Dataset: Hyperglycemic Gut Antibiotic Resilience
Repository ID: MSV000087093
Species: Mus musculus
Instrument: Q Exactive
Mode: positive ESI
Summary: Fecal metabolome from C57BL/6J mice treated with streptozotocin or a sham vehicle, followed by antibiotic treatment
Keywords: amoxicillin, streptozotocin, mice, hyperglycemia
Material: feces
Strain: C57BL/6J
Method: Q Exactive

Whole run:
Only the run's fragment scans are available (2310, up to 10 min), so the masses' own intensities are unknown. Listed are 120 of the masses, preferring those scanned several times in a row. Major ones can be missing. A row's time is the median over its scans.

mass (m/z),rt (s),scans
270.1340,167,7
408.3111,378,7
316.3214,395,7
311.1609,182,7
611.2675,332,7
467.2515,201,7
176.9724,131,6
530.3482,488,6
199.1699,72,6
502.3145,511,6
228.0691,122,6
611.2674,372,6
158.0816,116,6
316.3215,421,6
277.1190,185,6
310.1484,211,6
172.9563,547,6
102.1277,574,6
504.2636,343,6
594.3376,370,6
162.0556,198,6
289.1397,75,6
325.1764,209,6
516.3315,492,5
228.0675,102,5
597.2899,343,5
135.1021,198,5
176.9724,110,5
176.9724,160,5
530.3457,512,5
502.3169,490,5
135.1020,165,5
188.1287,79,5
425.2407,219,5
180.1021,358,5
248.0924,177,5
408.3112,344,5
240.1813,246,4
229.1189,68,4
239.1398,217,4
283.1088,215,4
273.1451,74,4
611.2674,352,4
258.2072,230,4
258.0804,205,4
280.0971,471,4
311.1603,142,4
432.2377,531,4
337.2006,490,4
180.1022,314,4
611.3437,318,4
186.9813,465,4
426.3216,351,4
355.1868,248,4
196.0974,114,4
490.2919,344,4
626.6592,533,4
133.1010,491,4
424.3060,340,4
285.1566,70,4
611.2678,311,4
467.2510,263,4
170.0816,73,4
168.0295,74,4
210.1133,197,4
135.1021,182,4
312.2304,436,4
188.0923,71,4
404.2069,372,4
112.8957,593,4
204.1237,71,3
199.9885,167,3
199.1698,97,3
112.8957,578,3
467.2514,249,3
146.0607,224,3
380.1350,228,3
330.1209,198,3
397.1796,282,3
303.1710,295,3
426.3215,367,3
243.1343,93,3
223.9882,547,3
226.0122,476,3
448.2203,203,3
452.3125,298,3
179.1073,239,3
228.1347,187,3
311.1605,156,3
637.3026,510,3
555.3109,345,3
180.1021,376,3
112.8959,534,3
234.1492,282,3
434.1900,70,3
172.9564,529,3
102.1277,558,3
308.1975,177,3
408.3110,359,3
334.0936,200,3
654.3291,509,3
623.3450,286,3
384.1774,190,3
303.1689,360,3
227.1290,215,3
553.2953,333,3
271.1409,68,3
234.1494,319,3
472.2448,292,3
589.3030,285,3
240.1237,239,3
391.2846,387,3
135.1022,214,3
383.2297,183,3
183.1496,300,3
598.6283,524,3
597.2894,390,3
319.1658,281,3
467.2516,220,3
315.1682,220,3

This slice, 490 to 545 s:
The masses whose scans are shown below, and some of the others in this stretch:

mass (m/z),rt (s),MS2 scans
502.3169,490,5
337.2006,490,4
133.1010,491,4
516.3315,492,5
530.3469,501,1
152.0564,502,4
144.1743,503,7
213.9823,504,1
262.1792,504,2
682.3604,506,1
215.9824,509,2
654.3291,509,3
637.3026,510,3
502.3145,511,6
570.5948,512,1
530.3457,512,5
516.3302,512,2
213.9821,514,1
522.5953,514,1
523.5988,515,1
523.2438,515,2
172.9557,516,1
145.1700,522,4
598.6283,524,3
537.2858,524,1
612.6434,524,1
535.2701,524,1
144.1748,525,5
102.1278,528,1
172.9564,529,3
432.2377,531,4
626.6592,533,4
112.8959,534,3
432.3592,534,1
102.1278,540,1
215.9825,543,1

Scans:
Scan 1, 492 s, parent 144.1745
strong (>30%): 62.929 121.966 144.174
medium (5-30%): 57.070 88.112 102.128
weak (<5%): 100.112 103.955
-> Ion formula probably C9H22N+. Some main peaks are unassigned, so the spectrum may be mixed.

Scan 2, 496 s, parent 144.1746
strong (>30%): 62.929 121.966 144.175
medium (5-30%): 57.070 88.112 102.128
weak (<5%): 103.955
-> Ion formula probably C9H22N+. Some main peaks are unassigned, so the spectrum may be mixed.

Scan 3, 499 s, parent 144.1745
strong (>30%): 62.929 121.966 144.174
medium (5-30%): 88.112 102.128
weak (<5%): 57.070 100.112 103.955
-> Ion formula probably C9H22N+. Some main peaks are unassigned, so the spectrum may be mixed.

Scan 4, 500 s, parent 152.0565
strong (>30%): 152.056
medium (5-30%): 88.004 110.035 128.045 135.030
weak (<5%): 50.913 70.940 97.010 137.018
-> Ion formula C5H6N5O+; adduct and structure open.

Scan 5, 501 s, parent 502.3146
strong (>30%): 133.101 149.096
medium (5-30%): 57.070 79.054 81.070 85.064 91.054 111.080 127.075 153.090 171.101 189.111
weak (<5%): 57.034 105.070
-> Level 3: C29H40O6 | [M+NH4]+ | C1(c2ccc(CCC)cc2)OC(C(O)CO)C2OC(c3ccc(CCC)cc3)OC(CCC)C2O1 or isomer. (Benzenoids > Benzene and substituted derivatives).
Assigned peaks:
  79.054 C6H7+
  85.064 C5H9O+
  91.054 C7H7+
  105.070 C8H9+
  133.101 C10H13+
  149.096 C10H13O+
  153.090 C9H13O2+
  171.101 C9H15O3+

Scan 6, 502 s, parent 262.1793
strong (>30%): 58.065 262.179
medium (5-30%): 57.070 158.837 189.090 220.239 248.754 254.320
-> Ion formula probably C16H24NO2+.
Assigned peaks:
  57.070 C4H9+
  58.065 C3H8N+
  189.090 C12H13O2+ (loss of C4H11N)
  262.179 C16H24NO2+ (precursor)

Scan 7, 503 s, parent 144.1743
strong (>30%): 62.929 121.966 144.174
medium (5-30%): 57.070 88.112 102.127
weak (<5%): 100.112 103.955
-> Ion formula probably C9H22N+. Some main peaks are unassigned, so the spectrum may be mixed.

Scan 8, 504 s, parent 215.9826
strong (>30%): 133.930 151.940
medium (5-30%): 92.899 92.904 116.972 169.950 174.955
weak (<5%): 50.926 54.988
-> Likely inorganic or metal-containing ion.

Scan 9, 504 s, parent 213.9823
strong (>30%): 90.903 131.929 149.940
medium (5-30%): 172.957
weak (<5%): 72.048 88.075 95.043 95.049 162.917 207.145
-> Likely inorganic or metal-containing ion.

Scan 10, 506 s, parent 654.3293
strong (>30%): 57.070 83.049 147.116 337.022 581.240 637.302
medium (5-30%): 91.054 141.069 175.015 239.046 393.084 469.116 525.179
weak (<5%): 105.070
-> Ion formula probably C33H54NO8P2+.

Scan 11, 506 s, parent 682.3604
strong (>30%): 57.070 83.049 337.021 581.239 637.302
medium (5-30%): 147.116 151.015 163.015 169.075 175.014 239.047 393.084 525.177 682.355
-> Losses from the precursor: C2H7N to 637.302. Low-mass fragments fit 147.116 C11H15+, 57.070 C4H9+.

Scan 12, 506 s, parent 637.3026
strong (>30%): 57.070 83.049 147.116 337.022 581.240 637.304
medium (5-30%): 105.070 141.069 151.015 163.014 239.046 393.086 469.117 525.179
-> Ion formula probably C33H51O8P2+.
Assigned peaks:
  57.070 C4H9+
  83.049 C5H7O+
  105.070 C8H9+
  141.069 C11H9+
  147.116 C11H15+
  151.015 C4H8O4P+
  239.046 C11H12O4P+
  393.086 C15H23O8P2+
  469.117 C21H27O8P2+
  525.179 C25H35O8P2+
  637.304 C33H51O8P2+ (precursor)

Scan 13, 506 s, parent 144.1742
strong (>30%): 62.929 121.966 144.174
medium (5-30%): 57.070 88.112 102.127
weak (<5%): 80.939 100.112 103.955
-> Ion formula probably C9H22N+. Some main peaks are unassigned, so the spectrum may be mixed.

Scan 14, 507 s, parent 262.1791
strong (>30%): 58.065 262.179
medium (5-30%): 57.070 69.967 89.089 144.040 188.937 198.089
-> Ion formula C16H24NO2+; adduct and structure open. A better scan would help confirm this.
Ranked candidates for C16H25NO3 [M+H-H2O]+:
  26% Axomadol, COc1cccc(C2(O)CC(O)CCC2CN(C)C)c1
  74% not listed
Assigned peaks:
  57.070 C4H9+
  58.065 C3H8N+
  262.179 C16H24NO2+ (precursor)

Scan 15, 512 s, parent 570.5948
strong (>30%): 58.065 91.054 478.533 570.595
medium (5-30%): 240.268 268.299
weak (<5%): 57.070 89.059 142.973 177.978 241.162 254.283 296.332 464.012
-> Tentatively benzyl-dihexadecyl-methylazanium, CCCCCCCCCCCCCCCC[N+](C)(CCCCCCCCCCCCCCCC)Cc1ccccc1 or a related isomer (C40H76N, [M]+). Class: Benzene and substituted derivatives.
Assigned peaks:
  57.070 C4H9+
  58.065 C3H8N+
  91.054 C7H7+
  240.268 C16H34N+
  254.283 C17H36N+
  296.332 C20H42N+
  478.533 C33H68N+ (loss of C7H8)
  570.595 C40H76N+ (precursor)

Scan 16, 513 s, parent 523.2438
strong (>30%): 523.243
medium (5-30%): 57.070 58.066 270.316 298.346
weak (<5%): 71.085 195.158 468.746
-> This mass peaks at the same time as that of scan 5, and the two masses fit one molecule, C29H40O6, as [M+NH4]+ there and [M+K]+ here. Without that clue: Ion formula probably C22H45KO9P+. This ion alone may not settle the call.

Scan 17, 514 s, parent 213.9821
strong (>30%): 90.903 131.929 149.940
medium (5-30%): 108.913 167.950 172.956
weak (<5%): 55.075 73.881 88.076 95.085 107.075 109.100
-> Likely inorganic or metal-containing ion.

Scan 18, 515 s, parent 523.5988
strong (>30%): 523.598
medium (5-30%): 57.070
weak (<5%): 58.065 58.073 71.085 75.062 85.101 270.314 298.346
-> Ion formula probably C36H76N+. The selected precursor is its M+1 isotope peak.

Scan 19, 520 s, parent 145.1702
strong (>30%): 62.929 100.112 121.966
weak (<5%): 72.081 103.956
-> Ion C8H21N2+, likely [M+H]+ of C8H20N2; structure open. Some main peaks are unassigned, so the spectrum may be mixed.

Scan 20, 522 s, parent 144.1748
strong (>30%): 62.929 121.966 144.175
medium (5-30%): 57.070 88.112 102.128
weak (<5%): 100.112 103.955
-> Ion formula probably C9H22N+. Some main peaks are unassigned, so the spectrum may be mixed.

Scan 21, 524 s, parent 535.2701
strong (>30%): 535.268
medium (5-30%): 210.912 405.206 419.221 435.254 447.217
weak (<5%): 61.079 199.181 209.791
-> Ion formula probably C32H39O7+.
Assigned peaks:
  405.206 C26H29O4+
  419.221 C27H31O4+
  435.254 C28H35O4+
  447.217 C28H31O5+ (loss of C4H8O2)
  535.268 C32H39O7+ (precursor)

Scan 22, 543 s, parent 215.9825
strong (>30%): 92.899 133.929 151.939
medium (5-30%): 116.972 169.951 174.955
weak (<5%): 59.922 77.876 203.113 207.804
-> Likely inorganic or metal-containing ion.

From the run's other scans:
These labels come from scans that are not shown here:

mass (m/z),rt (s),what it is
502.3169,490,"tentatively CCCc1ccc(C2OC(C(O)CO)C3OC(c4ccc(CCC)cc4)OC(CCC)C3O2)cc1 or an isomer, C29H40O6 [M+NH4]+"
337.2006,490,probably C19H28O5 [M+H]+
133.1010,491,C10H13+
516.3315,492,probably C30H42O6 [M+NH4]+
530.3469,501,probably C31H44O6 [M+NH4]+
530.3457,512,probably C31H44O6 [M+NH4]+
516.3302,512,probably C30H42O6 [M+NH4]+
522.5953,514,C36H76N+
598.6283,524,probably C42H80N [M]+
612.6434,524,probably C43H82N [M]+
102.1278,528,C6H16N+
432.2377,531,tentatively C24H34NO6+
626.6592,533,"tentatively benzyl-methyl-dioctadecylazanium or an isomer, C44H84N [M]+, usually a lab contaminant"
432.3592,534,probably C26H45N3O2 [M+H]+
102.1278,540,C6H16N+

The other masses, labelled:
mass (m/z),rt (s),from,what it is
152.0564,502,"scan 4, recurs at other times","probably C5H6N5O+ (perhaps background, or a peak's tail)"
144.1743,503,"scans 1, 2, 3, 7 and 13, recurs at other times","tentatively C9H22N+ (the spectrum may be mixed) (perhaps background, or a peak's tail)"
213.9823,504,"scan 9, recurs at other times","probably an inorganic or metal-containing ion (perhaps background, or a peak's tail)"
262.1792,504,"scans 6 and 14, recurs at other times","tentatively C16H24NO2+ (perhaps background, or a peak's tail)"
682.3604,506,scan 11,unknown
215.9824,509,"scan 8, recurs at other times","probably an inorganic or metal-containing ion (perhaps background, or a peak's tail)"
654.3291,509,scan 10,tentatively C33H54NO8P2+
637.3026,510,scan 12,tentatively C33H51O8P2+
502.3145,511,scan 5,"tentatively CCCc1ccc(C2OC(C(O)CO)C3OC(c4ccc(CCC)cc4)OC(CCC)C3O2)cc1 or an isomer, C29H40O6 [M+NH4]+"
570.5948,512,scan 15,"tentatively benzyl-dihexadecyl-methylazanium or an isomer, C40H76N [M]+, usually a lab contaminant"
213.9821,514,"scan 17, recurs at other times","probably an inorganic or metal-containing ion (perhaps background, or a peak's tail)"
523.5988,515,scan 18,perhaps an isotope peak of C36H76N+
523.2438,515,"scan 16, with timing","tentatively C22H45KO9P+, though it may just be [M+K]+ of the molecule that gives 502.3145 (C29H40O6)"
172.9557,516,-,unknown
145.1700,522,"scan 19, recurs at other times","probably C8H20N2 [M+H]+ (the spectrum may be mixed) (perhaps background, or a peak's tail)"
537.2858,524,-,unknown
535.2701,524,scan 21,tentatively C32H39O7+
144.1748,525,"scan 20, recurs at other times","tentatively C9H22N+ (the spectrum may be mixed) (perhaps background, or a peak's tail)"
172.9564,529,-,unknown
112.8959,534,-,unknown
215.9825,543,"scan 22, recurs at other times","probably an inorganic or metal-containing ion (perhaps background, or a peak's tail)"